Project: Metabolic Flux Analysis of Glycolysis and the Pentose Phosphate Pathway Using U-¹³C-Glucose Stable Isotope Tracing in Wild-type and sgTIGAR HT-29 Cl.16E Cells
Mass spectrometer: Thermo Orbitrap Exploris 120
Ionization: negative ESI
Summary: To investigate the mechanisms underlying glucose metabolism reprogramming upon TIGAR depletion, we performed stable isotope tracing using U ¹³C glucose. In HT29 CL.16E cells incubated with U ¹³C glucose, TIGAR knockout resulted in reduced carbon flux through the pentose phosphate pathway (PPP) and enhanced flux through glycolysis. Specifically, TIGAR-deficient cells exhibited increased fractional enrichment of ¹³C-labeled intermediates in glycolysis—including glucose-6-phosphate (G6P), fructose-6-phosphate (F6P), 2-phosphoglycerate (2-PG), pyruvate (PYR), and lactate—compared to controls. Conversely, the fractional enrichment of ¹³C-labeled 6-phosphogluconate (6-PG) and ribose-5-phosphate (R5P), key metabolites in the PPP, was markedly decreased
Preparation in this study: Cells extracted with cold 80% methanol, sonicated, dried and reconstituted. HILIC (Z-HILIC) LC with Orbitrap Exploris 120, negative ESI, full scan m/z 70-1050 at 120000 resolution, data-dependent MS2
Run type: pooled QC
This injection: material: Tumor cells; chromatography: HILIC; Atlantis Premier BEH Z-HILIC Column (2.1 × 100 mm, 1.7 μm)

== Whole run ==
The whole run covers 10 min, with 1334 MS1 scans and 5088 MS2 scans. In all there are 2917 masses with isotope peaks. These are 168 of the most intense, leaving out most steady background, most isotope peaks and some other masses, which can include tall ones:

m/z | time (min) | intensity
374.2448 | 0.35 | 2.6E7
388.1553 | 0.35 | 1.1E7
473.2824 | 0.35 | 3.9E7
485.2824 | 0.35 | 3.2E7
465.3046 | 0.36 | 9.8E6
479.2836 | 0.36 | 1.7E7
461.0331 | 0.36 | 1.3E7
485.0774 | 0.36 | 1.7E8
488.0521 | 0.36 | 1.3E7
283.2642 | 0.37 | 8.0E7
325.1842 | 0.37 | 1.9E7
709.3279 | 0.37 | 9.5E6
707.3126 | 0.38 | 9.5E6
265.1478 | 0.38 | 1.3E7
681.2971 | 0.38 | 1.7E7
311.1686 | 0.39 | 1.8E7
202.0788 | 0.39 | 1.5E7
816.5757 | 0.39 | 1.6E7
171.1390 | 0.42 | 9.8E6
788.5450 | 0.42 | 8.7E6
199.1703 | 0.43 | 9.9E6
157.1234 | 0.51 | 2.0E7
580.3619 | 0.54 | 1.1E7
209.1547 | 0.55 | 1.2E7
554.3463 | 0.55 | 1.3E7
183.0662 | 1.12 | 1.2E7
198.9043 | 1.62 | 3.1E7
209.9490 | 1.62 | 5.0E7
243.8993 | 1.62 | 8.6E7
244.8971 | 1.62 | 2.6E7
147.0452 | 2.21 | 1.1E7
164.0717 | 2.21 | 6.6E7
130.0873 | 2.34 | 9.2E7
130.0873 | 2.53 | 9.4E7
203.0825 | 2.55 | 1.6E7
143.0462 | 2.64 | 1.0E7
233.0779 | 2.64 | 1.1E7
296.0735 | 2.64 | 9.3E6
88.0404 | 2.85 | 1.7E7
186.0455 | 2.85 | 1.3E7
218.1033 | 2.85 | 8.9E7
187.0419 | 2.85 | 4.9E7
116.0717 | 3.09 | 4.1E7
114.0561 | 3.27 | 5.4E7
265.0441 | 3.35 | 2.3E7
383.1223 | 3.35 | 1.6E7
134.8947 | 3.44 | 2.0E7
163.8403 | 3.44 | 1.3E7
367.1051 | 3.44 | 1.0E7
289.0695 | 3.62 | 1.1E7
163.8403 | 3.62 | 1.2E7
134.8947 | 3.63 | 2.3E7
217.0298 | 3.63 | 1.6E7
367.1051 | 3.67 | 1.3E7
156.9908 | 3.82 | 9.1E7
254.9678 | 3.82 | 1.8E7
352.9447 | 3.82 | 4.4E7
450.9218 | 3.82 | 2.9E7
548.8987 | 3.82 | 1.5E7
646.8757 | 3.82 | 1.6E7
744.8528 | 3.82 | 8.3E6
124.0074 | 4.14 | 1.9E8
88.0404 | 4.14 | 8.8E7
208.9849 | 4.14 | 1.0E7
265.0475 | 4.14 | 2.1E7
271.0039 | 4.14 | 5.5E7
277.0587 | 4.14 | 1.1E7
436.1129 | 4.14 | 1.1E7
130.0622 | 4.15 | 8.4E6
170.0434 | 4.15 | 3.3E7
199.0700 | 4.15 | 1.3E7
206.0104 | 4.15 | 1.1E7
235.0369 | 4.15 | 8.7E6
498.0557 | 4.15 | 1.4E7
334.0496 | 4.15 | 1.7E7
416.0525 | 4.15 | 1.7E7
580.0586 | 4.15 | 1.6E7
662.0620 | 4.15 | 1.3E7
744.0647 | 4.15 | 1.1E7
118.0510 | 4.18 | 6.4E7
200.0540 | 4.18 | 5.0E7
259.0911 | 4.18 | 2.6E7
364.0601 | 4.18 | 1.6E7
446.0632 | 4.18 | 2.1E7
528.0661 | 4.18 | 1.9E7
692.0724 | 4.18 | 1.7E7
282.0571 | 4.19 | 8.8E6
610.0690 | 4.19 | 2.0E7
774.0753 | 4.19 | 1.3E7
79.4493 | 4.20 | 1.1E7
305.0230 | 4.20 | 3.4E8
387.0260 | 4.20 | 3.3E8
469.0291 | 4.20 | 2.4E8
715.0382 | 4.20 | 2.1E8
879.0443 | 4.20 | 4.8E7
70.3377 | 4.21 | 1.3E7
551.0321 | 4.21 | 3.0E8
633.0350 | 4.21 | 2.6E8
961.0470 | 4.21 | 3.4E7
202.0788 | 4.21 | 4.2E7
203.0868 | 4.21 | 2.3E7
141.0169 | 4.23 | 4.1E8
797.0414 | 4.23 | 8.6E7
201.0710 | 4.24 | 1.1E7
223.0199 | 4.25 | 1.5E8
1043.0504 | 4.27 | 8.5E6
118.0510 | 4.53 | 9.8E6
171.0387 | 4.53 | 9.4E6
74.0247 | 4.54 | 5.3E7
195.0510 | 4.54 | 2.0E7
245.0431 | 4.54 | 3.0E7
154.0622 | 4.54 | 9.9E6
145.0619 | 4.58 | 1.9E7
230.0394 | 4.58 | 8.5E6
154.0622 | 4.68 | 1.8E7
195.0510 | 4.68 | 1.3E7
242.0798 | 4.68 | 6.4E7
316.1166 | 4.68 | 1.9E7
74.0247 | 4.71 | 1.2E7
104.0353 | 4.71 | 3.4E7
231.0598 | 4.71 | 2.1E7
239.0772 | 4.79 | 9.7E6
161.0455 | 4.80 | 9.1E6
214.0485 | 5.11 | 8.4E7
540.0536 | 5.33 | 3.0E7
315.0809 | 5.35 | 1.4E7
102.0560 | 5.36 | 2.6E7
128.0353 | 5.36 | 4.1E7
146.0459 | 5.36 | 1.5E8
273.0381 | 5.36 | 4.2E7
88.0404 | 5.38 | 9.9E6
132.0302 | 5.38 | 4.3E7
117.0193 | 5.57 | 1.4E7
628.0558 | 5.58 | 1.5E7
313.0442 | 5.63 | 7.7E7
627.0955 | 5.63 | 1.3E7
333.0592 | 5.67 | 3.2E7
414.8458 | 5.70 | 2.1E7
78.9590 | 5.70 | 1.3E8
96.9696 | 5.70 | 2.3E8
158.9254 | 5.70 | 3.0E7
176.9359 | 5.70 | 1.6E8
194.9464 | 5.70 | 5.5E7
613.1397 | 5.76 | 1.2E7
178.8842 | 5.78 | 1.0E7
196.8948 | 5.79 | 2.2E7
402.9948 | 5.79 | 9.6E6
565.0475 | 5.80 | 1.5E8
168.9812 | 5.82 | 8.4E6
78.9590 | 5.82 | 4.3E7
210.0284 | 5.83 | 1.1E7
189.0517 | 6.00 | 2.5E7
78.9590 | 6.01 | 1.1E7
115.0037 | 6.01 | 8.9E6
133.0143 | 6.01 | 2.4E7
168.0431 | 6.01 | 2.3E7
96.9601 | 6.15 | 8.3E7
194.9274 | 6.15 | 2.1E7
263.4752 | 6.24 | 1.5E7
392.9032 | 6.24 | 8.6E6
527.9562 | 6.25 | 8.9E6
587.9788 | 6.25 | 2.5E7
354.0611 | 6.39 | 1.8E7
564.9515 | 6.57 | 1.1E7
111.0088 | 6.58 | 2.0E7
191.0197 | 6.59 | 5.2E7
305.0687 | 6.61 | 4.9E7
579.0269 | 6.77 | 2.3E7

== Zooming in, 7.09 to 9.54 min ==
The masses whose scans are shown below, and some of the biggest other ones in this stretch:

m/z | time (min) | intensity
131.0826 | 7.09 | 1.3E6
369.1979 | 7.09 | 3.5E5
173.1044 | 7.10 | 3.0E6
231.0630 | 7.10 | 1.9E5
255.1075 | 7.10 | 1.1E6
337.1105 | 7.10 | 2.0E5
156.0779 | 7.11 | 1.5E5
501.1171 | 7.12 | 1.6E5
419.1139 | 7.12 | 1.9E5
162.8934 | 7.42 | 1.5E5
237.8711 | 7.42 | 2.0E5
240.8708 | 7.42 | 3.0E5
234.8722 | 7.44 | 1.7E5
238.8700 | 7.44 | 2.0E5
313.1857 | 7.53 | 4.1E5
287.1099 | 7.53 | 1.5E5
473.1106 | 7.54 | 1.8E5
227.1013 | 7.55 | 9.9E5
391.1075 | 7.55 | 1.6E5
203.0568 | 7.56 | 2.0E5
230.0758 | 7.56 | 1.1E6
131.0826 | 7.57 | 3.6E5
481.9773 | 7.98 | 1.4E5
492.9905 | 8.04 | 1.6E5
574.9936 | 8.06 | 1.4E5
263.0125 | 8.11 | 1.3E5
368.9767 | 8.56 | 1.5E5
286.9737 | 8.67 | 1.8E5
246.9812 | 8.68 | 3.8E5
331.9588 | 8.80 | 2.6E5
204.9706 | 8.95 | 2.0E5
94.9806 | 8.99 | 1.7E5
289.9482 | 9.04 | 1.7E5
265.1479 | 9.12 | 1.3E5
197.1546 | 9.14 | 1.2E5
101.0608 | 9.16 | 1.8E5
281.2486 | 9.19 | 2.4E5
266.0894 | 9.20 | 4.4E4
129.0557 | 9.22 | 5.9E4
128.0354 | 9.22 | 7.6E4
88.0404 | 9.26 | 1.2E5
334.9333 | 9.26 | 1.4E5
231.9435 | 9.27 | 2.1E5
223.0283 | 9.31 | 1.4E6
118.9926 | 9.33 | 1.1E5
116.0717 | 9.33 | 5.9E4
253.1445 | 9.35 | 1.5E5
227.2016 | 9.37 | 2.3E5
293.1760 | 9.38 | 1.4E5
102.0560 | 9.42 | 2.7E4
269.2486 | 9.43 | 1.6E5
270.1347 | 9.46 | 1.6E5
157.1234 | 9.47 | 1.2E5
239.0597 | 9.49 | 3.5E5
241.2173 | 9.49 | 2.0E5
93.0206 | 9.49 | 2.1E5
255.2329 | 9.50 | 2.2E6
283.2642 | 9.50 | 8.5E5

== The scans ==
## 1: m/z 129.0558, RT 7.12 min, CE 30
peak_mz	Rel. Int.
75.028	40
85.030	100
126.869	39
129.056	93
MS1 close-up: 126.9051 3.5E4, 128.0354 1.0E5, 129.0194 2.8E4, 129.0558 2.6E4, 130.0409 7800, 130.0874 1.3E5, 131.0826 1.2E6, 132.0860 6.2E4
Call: C6H9O3-; most likely C6H10O3 as [M-H]-. No structure assigned. (p = 0.92).
Fragment ions: 85.030 C4H5O2- | 129.056 C6H9O3- (precursor)
Structure candidates for C6H10O3 [M-H]-, most likely first: 2-Oxohexanoic acid, CCCCC(=O)C(=O)O (28%) | 4-methyl-2-oxopentanoic acid, CC(C)CC(=O)C(=O)O (5%) | 4-hydroxy-2-methylidenepentanoic acid, C=C(CC(C)O)C(=O)O (5%) | not listed (62%)

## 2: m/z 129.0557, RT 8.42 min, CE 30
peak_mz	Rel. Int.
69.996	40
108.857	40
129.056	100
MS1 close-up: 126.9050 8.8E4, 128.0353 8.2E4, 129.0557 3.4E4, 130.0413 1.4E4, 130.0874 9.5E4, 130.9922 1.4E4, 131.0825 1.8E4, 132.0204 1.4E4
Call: The ion is C6H9O3-. A better scan would help confirm this.

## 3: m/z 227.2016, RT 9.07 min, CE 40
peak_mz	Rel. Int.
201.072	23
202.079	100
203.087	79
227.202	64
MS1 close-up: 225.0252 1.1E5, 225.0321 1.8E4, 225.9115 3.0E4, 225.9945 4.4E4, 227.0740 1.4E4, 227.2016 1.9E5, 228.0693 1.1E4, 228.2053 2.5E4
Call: The ion is C14H27O2-. Some main peaks are unassigned, so the spectrum may be mixed.

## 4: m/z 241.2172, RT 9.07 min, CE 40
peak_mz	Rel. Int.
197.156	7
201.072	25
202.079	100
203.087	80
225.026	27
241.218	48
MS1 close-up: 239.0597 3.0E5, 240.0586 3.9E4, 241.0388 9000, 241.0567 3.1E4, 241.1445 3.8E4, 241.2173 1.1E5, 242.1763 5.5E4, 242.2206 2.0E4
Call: The ion is C15H29O2-. Some main peaks are unassigned, so the spectrum may be mixed.

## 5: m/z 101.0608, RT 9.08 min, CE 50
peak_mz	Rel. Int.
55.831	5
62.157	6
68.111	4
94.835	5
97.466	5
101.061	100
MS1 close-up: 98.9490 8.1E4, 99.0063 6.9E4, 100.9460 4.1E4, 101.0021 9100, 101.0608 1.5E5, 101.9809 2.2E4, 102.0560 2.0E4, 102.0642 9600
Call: The ion is C5H9O2-. A better scan would help confirm this.

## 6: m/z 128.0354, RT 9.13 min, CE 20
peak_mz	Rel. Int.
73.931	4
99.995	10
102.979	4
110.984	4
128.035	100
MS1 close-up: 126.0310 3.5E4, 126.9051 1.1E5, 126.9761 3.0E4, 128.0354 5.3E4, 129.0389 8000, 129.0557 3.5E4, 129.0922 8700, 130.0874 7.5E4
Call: Best ion formula, uncertain: C5H6NO3-.

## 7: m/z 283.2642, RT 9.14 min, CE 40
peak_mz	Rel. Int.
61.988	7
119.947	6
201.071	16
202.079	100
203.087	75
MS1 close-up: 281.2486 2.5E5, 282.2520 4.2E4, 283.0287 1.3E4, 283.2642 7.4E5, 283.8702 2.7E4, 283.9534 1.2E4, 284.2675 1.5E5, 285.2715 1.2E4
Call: The ion is C18H35O2-. Some main peaks are unassigned, so the spectrum may be mixed.

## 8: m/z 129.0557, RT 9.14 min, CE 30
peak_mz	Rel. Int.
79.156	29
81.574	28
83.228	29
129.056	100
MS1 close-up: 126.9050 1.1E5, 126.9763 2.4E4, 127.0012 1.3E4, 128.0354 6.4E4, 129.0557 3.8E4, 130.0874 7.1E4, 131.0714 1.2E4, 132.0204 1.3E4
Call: The ion is C6H9O3-. A better scan would help confirm this.

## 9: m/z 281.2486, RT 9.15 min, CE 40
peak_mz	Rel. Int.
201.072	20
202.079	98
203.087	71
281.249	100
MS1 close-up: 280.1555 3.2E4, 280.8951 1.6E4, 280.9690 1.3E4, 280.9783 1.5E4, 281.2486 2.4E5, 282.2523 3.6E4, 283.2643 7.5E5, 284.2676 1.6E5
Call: The ion is C18H33O2-. Some main peaks are unassigned, so the spectrum may be mixed.

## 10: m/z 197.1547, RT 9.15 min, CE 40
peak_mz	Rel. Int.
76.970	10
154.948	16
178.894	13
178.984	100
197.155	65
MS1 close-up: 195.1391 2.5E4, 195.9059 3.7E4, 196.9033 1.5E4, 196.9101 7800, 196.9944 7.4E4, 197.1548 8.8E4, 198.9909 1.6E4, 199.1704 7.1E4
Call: Best ion formula, uncertain: C12H21O2-. Some main peaks are unassigned, so the spectrum may be mixed. The spectrum may be mixed.

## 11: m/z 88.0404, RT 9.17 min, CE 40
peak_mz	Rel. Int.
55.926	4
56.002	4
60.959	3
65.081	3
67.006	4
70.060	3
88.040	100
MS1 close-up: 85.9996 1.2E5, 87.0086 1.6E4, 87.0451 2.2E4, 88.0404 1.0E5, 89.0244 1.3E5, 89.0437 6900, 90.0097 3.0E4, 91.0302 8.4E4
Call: Best ion formula, uncertain: C3H6NO2-.

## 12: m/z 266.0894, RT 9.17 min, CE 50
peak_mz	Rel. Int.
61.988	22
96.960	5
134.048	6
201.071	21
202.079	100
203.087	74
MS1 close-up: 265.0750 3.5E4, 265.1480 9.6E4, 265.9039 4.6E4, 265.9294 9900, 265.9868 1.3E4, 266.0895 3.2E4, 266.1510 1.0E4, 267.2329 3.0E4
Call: Best ion formula, uncertain: C10H12N5O4-. Some main peaks are unassigned, so the spectrum may be mixed. The spectrum may be mixed.

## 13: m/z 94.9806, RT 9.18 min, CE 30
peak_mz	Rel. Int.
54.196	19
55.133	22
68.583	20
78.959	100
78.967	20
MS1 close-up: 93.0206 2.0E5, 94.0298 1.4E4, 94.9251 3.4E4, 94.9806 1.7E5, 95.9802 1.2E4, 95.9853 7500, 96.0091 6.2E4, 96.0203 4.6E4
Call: Reads as inorganic or metal-containing ion. (p = 0.80)

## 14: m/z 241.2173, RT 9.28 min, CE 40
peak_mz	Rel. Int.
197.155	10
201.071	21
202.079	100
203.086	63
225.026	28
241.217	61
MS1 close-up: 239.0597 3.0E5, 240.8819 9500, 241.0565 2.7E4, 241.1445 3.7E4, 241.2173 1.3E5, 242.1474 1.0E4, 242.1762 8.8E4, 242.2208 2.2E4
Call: The ion is C15H29O2-. Some main peaks are unassigned, so the spectrum may be mixed.

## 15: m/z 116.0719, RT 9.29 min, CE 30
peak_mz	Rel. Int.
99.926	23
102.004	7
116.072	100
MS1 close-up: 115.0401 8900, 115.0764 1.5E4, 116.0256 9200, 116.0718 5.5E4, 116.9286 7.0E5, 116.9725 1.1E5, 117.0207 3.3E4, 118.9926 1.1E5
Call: The ion is C5H10NO2-. A better scan would help confirm this.

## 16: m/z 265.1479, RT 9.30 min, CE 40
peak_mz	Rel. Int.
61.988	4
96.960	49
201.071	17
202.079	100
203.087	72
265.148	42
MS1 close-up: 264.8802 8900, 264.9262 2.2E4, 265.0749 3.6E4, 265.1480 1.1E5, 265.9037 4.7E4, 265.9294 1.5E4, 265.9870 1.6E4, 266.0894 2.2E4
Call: The ion is C12H25O4S-. Some main peaks are unassigned, so the spectrum may be mixed.

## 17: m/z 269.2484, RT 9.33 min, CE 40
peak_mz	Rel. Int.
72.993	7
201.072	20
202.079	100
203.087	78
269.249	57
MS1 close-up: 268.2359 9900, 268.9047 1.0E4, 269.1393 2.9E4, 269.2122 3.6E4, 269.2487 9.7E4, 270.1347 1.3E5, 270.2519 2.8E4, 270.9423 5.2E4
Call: Best ion formula, uncertain: C17H33O2-. Some main peaks are unassigned, so the spectrum may be mixed.

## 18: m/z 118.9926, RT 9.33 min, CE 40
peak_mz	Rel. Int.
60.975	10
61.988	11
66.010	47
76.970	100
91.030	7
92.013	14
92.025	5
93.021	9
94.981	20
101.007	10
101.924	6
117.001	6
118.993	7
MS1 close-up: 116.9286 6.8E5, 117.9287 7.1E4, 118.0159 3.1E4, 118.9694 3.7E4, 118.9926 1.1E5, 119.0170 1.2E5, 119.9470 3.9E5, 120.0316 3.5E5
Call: No confident match or formula. The spectrum may be mixed.

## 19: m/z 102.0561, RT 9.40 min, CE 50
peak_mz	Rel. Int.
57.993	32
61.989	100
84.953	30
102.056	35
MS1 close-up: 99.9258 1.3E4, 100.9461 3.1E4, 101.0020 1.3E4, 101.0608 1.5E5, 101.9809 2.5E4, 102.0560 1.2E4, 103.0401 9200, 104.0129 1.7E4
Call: Best ion formula, uncertain: C4H8NO2-. Some main peaks are unassigned, so the spectrum may be mixed. The spectrum may be mixed.

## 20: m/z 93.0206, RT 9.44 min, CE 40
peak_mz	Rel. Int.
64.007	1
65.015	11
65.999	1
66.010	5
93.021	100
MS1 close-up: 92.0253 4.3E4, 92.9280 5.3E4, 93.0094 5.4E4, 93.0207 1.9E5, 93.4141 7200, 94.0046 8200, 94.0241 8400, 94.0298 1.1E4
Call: C3HN4-; most likely C3H2N4 as [M-H]-. No structure assigned.

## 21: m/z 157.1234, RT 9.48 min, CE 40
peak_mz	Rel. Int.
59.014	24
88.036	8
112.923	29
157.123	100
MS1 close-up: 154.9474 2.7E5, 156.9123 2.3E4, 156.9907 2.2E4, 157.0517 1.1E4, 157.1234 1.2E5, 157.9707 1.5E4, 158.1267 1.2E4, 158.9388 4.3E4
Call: C9H17O2-; most likely C9H18O2 as [M-H]-. No structure assigned.

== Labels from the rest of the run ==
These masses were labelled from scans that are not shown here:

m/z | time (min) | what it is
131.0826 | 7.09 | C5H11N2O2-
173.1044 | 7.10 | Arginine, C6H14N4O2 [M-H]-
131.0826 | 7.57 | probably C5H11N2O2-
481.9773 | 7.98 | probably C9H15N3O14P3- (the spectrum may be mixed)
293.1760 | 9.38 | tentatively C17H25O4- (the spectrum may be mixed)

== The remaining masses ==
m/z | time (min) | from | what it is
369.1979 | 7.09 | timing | probably [2M+Na-2H]- of the molecule that gives 173.1044 (Arginine)
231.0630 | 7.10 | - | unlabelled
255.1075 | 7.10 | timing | probably [M-H+CH3COONa]- of the molecule that gives 173.1044 (Arginine)
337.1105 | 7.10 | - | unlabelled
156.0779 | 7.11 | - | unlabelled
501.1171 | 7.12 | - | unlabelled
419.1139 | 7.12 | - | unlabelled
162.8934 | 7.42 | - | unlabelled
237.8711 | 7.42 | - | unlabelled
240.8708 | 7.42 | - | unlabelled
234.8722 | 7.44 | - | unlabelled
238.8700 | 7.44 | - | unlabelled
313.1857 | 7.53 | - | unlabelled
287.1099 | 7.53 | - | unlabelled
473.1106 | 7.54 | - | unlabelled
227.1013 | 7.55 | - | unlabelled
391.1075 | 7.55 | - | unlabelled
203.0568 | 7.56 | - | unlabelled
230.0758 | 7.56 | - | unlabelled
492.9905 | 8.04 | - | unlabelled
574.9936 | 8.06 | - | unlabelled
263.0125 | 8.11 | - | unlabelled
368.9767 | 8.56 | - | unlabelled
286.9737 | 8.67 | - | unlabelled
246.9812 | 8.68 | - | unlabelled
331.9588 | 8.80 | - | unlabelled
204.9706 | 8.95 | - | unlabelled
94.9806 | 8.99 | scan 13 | probably an inorganic or metal-containing ion
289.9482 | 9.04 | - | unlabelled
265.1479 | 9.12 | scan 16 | probably C12H25O4S- (the spectrum may be mixed)
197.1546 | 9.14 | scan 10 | tentatively C12H21O2- (the spectrum may be mixed)
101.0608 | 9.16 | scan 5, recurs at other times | probably C5H9O2- (perhaps background, or a peak's tail)
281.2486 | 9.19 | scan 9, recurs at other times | probably C18H33O2- (the spectrum may be mixed) (perhaps background, or a peak's tail)
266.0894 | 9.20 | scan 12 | tentatively C10H12N5O4- (the spectrum may be mixed)
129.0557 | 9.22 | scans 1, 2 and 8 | probably C6H10O3 [M-H]-
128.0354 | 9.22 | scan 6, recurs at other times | tentatively C5H6NO3- (perhaps background, or a peak's tail)
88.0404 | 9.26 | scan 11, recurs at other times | tentatively C3H6NO2- (perhaps background, or a peak's tail)
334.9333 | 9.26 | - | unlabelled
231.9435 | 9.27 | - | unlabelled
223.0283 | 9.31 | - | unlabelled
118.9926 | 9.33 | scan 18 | unlabelled
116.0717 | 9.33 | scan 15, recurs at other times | probably C5H10NO2- (perhaps background, or a peak's tail)
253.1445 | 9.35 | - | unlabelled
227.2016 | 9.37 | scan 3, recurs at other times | probably C14H27O2- (the spectrum may be mixed) (perhaps background, or a peak's tail)
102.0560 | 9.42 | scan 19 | tentatively C4H8NO2- (the spectrum may be mixed)
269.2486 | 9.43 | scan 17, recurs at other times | tentatively C17H33O2- (the spectrum may be mixed) (perhaps background, or a peak's tail)
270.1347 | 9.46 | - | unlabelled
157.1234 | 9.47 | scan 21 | probably C9H18O2 [M-H]-
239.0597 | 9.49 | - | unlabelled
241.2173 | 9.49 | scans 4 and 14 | probably C15H29O2- (the spectrum may be mixed)
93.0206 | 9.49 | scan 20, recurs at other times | probably C3H2N4 [M-H]- (perhaps background, or a peak's tail)
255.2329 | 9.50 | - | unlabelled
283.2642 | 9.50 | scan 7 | probably C18H35O2- (the spectrum may be mixed)

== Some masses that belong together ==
- At 7.10 min, 3 masses probably come from one molecule, Arginine (C6H14N4O2): 173.1044 [M-H]-, 255.1075 [M-H+CH3COONa]- and 369.1979 [2M+Na-2H]-.